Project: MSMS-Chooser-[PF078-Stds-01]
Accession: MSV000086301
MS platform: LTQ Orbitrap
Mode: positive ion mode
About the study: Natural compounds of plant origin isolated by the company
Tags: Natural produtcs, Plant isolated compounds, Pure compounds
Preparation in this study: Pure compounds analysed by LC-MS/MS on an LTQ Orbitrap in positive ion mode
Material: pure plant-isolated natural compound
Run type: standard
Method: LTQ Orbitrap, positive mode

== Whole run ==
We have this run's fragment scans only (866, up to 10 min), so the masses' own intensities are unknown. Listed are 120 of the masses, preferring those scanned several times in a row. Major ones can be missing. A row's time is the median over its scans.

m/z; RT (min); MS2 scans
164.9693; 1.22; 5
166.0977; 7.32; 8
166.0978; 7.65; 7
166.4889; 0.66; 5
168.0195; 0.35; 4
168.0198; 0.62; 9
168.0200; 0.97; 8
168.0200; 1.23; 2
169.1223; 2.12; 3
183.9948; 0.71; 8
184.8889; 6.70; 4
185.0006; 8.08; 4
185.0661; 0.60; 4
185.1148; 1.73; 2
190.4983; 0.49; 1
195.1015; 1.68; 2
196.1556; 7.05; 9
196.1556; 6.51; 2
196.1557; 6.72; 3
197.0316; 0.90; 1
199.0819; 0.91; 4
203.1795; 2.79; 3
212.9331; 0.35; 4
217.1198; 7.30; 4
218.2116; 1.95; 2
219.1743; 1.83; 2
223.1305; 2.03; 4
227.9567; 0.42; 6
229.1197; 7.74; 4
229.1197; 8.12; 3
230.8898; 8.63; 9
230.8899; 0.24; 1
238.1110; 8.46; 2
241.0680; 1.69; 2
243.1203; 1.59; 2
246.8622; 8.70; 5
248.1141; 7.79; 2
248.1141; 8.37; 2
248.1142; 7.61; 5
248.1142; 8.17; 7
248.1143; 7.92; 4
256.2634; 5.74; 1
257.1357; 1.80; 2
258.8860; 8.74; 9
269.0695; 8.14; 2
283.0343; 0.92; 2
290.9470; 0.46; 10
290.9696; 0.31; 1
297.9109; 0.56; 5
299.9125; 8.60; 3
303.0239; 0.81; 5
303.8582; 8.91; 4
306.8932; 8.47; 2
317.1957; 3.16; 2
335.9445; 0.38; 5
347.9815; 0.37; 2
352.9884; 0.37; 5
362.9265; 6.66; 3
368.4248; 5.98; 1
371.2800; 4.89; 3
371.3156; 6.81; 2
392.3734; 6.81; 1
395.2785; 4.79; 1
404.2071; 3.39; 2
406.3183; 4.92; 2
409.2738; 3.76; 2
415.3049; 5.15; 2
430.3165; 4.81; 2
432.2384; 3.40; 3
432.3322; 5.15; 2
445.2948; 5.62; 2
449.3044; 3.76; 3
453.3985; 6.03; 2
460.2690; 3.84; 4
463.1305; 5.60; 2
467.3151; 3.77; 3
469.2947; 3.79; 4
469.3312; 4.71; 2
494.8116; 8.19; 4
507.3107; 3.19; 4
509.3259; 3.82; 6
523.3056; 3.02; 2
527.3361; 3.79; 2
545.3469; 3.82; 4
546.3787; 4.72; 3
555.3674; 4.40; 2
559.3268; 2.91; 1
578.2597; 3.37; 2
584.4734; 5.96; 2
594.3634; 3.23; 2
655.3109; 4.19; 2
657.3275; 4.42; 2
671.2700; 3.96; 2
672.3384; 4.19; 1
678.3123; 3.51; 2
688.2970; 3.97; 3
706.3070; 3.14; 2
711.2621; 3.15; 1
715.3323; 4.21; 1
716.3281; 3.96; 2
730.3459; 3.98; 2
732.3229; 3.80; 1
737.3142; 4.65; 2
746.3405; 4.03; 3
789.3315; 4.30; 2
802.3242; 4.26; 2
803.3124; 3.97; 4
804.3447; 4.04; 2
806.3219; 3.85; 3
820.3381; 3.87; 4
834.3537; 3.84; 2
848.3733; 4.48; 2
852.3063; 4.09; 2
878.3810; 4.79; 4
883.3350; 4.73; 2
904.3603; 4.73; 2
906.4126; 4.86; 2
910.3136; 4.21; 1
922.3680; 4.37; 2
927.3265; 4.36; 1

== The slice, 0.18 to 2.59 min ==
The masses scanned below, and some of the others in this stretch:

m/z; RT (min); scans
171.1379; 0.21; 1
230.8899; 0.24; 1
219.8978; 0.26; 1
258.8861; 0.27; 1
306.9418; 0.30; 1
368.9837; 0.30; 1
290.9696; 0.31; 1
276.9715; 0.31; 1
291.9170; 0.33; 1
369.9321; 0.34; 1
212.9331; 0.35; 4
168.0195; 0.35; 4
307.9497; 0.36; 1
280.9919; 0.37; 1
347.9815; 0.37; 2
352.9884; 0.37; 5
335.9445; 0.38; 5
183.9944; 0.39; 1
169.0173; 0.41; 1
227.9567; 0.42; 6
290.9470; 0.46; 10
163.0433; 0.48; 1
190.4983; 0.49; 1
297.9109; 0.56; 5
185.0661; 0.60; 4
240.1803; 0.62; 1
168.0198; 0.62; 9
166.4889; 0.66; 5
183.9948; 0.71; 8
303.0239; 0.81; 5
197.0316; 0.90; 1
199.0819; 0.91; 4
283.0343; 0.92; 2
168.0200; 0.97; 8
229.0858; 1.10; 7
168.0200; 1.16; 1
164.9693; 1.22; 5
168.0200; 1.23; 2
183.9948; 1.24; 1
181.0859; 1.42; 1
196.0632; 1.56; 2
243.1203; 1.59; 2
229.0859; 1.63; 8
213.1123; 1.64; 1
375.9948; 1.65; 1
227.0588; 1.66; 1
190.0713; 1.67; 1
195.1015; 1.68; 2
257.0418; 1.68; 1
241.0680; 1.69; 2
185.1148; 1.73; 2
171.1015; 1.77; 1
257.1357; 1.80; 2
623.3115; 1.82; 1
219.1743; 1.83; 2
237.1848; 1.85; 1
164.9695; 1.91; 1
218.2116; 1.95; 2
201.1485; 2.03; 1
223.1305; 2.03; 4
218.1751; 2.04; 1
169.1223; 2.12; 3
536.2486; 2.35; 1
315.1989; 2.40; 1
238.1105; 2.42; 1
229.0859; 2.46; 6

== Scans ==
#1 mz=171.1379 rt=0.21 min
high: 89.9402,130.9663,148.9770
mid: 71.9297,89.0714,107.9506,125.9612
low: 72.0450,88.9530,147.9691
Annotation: Tentative composition C10H19O2+. The call may need more than this one scan. Some main peaks are unassigned, so the spectrum may be mixed.

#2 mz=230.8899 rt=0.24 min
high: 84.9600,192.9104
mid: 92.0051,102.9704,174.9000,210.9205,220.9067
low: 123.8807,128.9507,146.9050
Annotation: Reads as inorganic or metal-containing ion. Confidence 0.80.

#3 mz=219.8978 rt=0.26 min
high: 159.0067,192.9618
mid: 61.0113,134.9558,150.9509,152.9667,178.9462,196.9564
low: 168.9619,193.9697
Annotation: Reads as inorganic or metal-containing ion. A better scan would help confirm this. Confidence 0.78.

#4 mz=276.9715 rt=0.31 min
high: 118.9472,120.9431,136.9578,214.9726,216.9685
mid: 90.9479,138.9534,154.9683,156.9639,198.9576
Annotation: Reads as inorganic or metal-containing ion. Confidence 0.80.

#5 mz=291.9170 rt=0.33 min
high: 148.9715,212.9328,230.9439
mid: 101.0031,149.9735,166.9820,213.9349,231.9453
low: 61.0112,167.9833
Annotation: Reads as inorganic or metal-containing ion. Confidence 0.80.

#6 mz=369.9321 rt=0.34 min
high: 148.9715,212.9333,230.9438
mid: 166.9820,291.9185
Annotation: Reads as inorganic or metal-containing ion. Confidence 0.80.

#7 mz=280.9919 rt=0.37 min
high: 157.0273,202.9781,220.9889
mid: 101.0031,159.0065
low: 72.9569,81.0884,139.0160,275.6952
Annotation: Ranked ion formulas (unconfirmed): C10H10NaO4S2+ 0.18. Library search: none.

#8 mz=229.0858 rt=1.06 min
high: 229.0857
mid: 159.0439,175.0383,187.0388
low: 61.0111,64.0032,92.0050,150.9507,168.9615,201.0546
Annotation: Composition C14H13O3+; not identified further. Confidence 1.00. Likely class: Coumarins and derivatives.
Fragment ions: 159.0439 C10H7O2+ loss of C4H6O; 175.0383 C10H7O3+ loss of C4H6; 187.0388 C11H7O3+ loss of C3H6; 201.0546 C12H9O3+ loss of C2H4; 229.0857 C14H13O3+ (precursor)

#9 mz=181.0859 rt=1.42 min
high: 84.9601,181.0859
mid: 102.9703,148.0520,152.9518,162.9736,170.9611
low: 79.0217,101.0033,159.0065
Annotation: Tentative composition C10H13O3+. The call may need more than this one scan. Some main peaks are unassigned, so the spectrum may be mixed.

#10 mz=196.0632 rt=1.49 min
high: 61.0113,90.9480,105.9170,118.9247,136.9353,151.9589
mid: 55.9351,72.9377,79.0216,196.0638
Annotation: Tentative composition C6H14NO4S+. The call may need more than this one scan. Some main peaks are unassigned, so the spectrum may be mixed.

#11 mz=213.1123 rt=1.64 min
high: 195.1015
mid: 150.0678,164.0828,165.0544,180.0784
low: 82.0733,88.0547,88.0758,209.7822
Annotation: C11H17O4+; most likely C11H16O4 as [M+H]+. No structure assigned. Confidence 0.99.
Fragment ions: 150.0678 C9H10O2+•; 164.0828 C10H12O2+•; 165.0544 C9H9O3+; 180.0784 C10H12O3+•; 195.1015 C11H15O3+ loss of H2O

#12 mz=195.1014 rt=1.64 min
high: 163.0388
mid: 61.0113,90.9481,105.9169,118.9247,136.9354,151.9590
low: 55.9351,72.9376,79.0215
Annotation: Composition C11H15O3+; not identified further. This ion alone may not settle the call. Some main peaks are unassigned, so the spectrum may be mixed.

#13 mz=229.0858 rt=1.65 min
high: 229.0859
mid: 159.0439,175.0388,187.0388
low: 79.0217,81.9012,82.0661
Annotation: Composition C14H13O3+; not identified further. Confidence 1.00.
Fragment ions: 159.0439 C10H7O2+ loss of C4H6O; 175.0388 C10H7O3+ loss of C4H6; 187.0388 C11H7O3+ loss of C3H6; 229.0859 C14H13O3+ (precursor)
Structure candidates, most likely first: CC1(C)Oc2ccc3ccc(=O)oc3c2CC1O as [M+H-H2O]+, p=0.10; Seselin, CC1(C)C=Cc2c(ccc3ccc(=O)oc23)O1 as [M+H]+, p=0.05; angenomalin, C=C(C)C1Cc2c(ccc3ccc(=O)oc23)O1 as [M+H]+, p=0.04; other, p=0.81

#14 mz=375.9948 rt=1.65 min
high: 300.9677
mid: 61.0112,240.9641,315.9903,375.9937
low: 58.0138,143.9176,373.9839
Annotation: Reads as inorganic or metal-containing ion. Confidence 0.80.

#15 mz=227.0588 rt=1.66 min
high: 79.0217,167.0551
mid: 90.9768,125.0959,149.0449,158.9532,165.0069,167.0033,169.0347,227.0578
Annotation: Ranked ion formulas (unconfirmed): C7H15O6S+ 0.26. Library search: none.

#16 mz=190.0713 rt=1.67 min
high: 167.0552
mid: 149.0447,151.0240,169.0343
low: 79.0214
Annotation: Reads as siloxane background ion. Confidence 0.95.

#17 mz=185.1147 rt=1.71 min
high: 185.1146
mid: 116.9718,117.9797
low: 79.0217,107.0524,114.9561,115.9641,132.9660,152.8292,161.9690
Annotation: Reads as inorganic or metal-containing ion. Confidence 0.80.

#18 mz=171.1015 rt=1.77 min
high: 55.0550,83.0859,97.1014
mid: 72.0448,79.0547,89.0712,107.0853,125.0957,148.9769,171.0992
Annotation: Composition C9H15O3+; not identified further. Confidence 1.00. Likely class: Lactones.
Fragment ions: 55.0550 C4H7+ loss of C5H8O3; 79.0547 C6H7+ loss of C3H8O3; 83.0859 C6H11+ loss of C3H4O3; 97.1014 C7H13+ loss of C2H2O3; 107.0853 C8H11+ loss of CH2O2 + H2O; 125.0957 C8H13O+ loss of CH2O2

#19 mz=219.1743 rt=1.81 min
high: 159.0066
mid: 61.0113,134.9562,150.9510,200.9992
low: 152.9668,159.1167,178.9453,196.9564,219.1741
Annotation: Composition C15H23O+; not identified further. This ion alone may not settle the call. Some main peaks are unassigned, so the spectrum may be mixed.

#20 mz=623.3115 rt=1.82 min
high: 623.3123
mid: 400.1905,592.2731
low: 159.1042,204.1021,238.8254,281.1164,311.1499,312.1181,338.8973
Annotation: [M+H]+ of C38H42N2O6, probably Cycleanine, COc1cc2c3c(c1OC)Oc1ccc(cc1)CC1c4c(cc(OC)c(OC)c4Oc4ccc(cc4)CC3N(C)CC2)CCN1C. Confidence 0.87.
Fragment ions: 159.1042 C11H13N+•; 204.1021 C12H14NO2+; 281.1164 C18H17O3+; 311.1499 C16H23O6+; 400.1905 C26H26NO3+; 623.3123 C38H43N2O6+ (precursor)
Structure candidates for C38H42N2O6 [M+H]+, most likely first: Cycleanine, COc1cc2c3c(c1OC)Oc1ccc(cc1)CC1c4c(cc(OC)c(OC)c4Oc4ccc(cc4)CC3N(C)CC2)CCN1C, p=0.87; COc1cc2c3c(c1OC)Oc1ccc(cc1)CC1c4cc(c(OC)c(OC)c4CCN1C)Oc1ccc(cc1)CC3N(C)CC2, p=0.04; other, p=0.09

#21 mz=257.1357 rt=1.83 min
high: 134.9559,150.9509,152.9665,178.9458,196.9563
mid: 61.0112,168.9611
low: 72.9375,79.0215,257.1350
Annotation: Reads as inorganic or metal-containing ion. Confidence 0.80.

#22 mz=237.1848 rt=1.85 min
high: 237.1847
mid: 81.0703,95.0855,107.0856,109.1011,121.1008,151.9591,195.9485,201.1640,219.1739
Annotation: C15H25O2+; most likely C15H24O2 as [M+H]+. No structure assigned. Confidence 0.89.
Fragment ions: 81.0703 C6H9+ loss of C9H16O2; 95.0855 C7H11+ loss of C8H14O2; 107.0856 C8H11+ loss of C7H14O2; 109.1011 C8H13+ loss of C7H12O2; 121.1008 C9H13+ loss of C6H12O2; 201.1640 C15H21+ loss of 2 H2O; 219.1739 C15H23O+ loss of H2O; 237.1847 C15H25O2+ (precursor)

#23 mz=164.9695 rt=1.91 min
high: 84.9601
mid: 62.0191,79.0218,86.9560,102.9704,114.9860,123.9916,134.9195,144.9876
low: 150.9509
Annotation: Reads as inorganic or metal-containing ion. A better scan would help confirm this. Confidence 0.78.

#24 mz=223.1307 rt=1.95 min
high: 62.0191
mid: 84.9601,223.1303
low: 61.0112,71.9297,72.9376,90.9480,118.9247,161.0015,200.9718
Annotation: Composition C11H20NaO3+; not identified further. This ion alone may not settle the call. Some main peaks are unassigned, so the spectrum may be mixed.

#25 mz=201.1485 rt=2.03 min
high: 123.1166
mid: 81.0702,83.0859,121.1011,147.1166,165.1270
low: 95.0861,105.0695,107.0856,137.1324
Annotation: C11H21O3+; most likely C11H20O3 as [M+H]+. No structure assigned. Confidence 0.84.
Fragment ions: 81.0702 C6H9+ loss of C5H12O3; 83.0859 C6H11+ loss of C5H10O3; 95.0861 C7H11+ loss of C4H10O3; 105.0695 C8H9+; 107.0856 C8H11+; 121.1011 C9H13+; 123.1166 C9H15+ loss of C2H6O3; 137.1324 C10H17+ loss of CH2O2 + H2O; 147.1166 C11H15+ loss of 3 H2O; 165.1270 C11H17O+ loss of 2 H2O

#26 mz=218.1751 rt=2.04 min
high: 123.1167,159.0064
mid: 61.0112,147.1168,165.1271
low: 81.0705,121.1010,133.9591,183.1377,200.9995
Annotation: Comes out with scan 25, and together they fit one molecule, C11H20O3, as [M+H]+ there and [M+NH4]+ here. That would make the ion C11H24NO3+.

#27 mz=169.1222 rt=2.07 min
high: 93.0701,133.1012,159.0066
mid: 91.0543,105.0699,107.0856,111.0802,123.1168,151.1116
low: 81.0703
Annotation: C10H17O2+; most likely C10H16O2 as [M+H]+. No structure assigned. Confidence 0.83.
Fragment ions: 81.0703 C6H9+ loss of C4H8O2; 91.0543 C7H7+; 93.0701 C7H9+ loss of C3H8O2; 105.0699 C8H9+; 107.0856 C8H11+ loss of C2H6O2; 111.0802 C7H11O+ loss of C3H6O; 123.1168 C9H15+ loss of CH2O2; 133.1012 C10H13+ loss of 2 H2O; 151.1116 C10H15O+ loss of H2O

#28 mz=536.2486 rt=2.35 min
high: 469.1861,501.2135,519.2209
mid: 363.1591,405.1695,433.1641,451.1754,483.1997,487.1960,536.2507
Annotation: C27H38NO10+; most likely C27H34O10 as [M+NH4]+. No structure assigned. Confidence 0.82.
Fragment ions: 405.1695 C25H25O5+; 433.1641 C26H25O6+; 451.1754 C26H27O7+; 469.1861 C26H29O8+; 483.1997 C27H31O8+ loss of 2 H2O + NH3; 487.1960 C26H31O9+; 501.2135 C27H33O9+ loss of H2O + NH3; 519.2209 C27H35O10+ loss of NH3; 536.2507 C27H38NO10+ (precursor)
Structure candidates for C27H34O10 [M+NH4]+, most likely first: COC(=O)CC1OC(C)(C)C2CC(=O)C3(C)C(CCC4(C)C(C5=CC(=O)OC5O)OC(=O)C5OC543)C12C, p=0.14; other, p=0.86

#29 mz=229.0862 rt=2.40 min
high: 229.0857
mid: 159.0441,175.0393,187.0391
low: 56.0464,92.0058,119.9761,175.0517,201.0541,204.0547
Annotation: Composition C14H13O3+; not identified further. Confidence 1.00. Likely class: Coumarins and derivatives.
Fragment ions: 159.0441 C10H7O2+ loss of C4H6O; 175.0393 C10H7O3+ loss of C4H6; 187.0391 C11H7O3+ loss of C3H6; 201.0541 C12H9O3+ loss of C2H4; 229.0857 C14H13O3+ (precursor)
Structure candidates, most likely first: CC1(C)Oc2ccc3ccc(=O)oc3c2CC1O as [M+H-H2O]+, p=0.10; Seselin, CC1(C)C=Cc2c(ccc3ccc(=O)oc23)O1 as [M+H]+, p=0.05; angenomalin, C=C(C)C1Cc2c(ccc3ccc(=O)oc23)O1 as [M+H]+, p=0.04; other, p=0.81

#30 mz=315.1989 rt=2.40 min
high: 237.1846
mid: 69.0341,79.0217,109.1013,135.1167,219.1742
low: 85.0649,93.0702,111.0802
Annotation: Ranked ion formulas (unconfirmed): C17H31O3S+ 0.54. Under C17H31O3S+: peaks explained: 237.1846 C15H25O2+, 219.1742 C15H23O+, 135.1167 C10H15+, 111.0802 C7H11O+, 109.1013 C8H13+, 93.0702 C7H9+, 85.0649 C5H9O+, 79.0217 C2H7OS+, 69.0341 C4H5O+. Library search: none.

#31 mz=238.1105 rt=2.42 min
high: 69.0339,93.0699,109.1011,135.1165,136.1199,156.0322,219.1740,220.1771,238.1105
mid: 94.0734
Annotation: Low-mass fragments fit 135.1165 C10H15+, 109.1011 C8H13+, 93.0699 C7H9+. Formula: undetermined. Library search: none.

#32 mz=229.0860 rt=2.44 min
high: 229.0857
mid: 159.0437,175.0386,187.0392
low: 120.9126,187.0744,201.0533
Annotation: Composition C14H13O3+; not identified further. Confidence 1.00.
Fragment ions: 159.0437 C10H7O2+ loss of C4H6O; 175.0386 C10H7O3+ loss of C4H6; 187.0392 C11H7O3+ loss of C3H6; 187.0744 C12H11O2+ loss of C2H2O; 201.0533 C12H9O3+ loss of C2H4; 229.0857 C14H13O3+ (precursor)
Structure candidates, most likely first: CC1(C)Oc2ccc3ccc(=O)oc3c2CC1O as [M+H-H2O]+, p=0.10; Seselin, CC1(C)C=Cc2c(ccc3ccc(=O)oc23)O1 as [M+H]+, p=0.05; angenomalin, C=C(C)C1Cc2c(ccc3ccc(=O)oc23)O1 as [M+H]+, p=0.04; other, p=0.81

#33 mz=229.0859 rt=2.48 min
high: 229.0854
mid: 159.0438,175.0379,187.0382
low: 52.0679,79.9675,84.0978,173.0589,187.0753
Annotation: Composition C14H13O3+; not identified further. Confidence 1.00. Likely class: Coumarins and derivatives.
Fragment ions: 159.0438 C10H7O2+ loss of C4H6O; 173.0589 C11H9O2+ loss of C3H4O; 175.0379 C10H7O3+ loss of C4H6; 187.0382 C11H7O3+ loss of C3H6; 187.0753 C12H11O2+ loss of C2H2O; 229.0854 C14H13O3+ (precursor)
Structure candidates, most likely first: CC1(C)Oc2ccc3ccc(=O)oc3c2CC1O as [M+H-H2O]+, p=0.10; Seselin, CC1(C)C=Cc2c(ccc3ccc(=O)oc23)O1 as [M+H]+, p=0.05; angenomalin, C=C(C)C1Cc2c(ccc3ccc(=O)oc23)O1 as [M+H]+, p=0.04; other, p=0.81

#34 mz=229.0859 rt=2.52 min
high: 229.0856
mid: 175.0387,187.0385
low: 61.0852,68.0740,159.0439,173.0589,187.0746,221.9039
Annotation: Composition C14H13O3+; not identified further. Confidence 1.00. Likely class: Coumarins and derivatives.
Fragment ions: 159.0439 C10H7O2+ loss of C4H6O; 173.0589 C11H9O2+ loss of C3H4O; 175.0387 C10H7O3+ loss of C4H6; 187.0385 C11H7O3+ loss of C3H6; 187.0746 C12H11O2+ loss of C2H2O; 229.0856 C14H13O3+ (precursor)
Structure candidates, most likely first: CC1(C)Oc2ccc3ccc(=O)oc3c2CC1O as [M+H-H2O]+, p=0.10; Seselin, CC1(C)C=Cc2c(ccc3ccc(=O)oc23)O1 as [M+H]+, p=0.05; angenomalin, C=C(C)C1Cc2c(ccc3ccc(=O)oc23)O1 as [M+H]+, p=0.04; other, p=0.81

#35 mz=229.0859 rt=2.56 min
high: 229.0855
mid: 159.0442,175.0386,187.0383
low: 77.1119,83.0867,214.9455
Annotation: Composition C14H13O3+; not identified further. Confidence 1.00. Likely class: Coumarins and derivatives.
Fragment ions: 159.0442 C10H7O2+ loss of C4H6O; 175.0386 C10H7O3+ loss of C4H6; 187.0383 C11H7O3+ loss of C3H6; 229.0855 C14H13O3+ (precursor)
Structure candidates, most likely first: CC1(C)Oc2ccc3ccc(=O)oc3c2CC1O as [M+H-H2O]+, p=0.10; Seselin, CC1(C)C=Cc2c(ccc3ccc(=O)oc23)O1 as [M+H]+, p=0.05; angenomalin, C=C(C)C1Cc2c(ccc3ccc(=O)oc23)O1 as [M+H]+, p=0.04; other, p=0.81

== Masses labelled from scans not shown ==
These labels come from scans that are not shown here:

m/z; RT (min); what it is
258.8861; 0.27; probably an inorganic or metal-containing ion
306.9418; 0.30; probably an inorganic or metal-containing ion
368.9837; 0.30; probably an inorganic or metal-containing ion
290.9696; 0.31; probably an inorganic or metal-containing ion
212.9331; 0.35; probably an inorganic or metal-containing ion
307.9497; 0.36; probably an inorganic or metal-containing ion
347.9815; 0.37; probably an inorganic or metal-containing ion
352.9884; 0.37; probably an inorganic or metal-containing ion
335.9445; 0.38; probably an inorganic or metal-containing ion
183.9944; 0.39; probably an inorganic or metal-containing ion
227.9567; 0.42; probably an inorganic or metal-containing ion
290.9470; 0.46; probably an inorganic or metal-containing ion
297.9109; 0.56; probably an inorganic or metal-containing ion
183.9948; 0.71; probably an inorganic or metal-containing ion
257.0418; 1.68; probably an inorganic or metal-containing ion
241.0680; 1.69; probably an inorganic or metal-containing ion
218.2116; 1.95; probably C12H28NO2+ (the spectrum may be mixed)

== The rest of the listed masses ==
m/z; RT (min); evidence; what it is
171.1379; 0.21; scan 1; tentatively C10H19O2+ (the spectrum may be mixed)
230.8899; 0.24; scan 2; probably an inorganic or metal-containing ion
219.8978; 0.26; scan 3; probably an inorganic or metal-containing ion
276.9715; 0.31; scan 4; probably an inorganic or metal-containing ion
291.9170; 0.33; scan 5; probably an inorganic or metal-containing ion
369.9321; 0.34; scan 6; probably an inorganic or metal-containing ion
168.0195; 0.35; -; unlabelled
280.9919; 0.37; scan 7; unlabelled
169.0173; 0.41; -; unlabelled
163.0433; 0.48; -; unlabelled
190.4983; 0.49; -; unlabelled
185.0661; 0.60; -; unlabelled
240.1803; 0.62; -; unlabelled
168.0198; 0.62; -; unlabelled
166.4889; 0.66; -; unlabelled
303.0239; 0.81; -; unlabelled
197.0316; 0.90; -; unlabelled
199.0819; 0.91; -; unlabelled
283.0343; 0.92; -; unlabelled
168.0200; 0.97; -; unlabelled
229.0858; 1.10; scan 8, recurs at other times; C14H13O3+ (perhaps background, or a peak's tail)
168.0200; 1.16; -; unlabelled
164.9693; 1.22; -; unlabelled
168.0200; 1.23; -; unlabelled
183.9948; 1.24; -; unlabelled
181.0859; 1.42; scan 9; tentatively C10H13O3+ (the spectrum may be mixed)
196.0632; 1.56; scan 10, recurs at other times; tentatively C6H14NO4S+ (the spectrum may be mixed) (perhaps background, or a peak's tail)
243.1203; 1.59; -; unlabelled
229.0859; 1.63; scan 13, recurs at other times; C14H13O3+ (perhaps background, or a peak's tail)
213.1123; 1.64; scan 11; probably C11H16O4 [M+H]+
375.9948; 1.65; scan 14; probably an inorganic or metal-containing ion
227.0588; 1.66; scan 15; unlabelled
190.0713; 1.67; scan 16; probably a siloxane background ion
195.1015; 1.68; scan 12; probably C11H15O3+ (the spectrum may be mixed)
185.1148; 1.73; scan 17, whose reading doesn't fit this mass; unlabelled
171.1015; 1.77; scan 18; C9H15O3+
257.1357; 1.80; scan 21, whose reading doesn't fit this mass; unlabelled
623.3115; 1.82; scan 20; likely Cycleanine, C38H42N2O6 [M+H]+
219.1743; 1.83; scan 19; probably C15H23O+ (the spectrum may be mixed)
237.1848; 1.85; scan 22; probably C15H24O2 [M+H]+
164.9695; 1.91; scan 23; probably an inorganic or metal-containing ion
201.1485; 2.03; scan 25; probably C11H20O3 [M+H]+
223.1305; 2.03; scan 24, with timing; probably [M+Na]+ of the molecule that gives 201.1485 (C11H20O3)
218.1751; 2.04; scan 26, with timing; probably [M+NH4]+ of the molecule that gives 201.1485 (C11H20O3)
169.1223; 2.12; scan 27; probably C10H16O2 [M+H]+
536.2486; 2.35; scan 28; probably C27H34O10 [M+NH4]+
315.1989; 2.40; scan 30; unlabelled
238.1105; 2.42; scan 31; unlabelled
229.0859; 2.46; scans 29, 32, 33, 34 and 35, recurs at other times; C14H13O3+ (perhaps background, or a peak's tail)

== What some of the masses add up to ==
- At 2.03 min, 3 masses probably come from one molecule, C11H20O3: 201.1485 [M+H]+, 223.1305 [M+Na]+ and 218.1751 [M+NH4]+.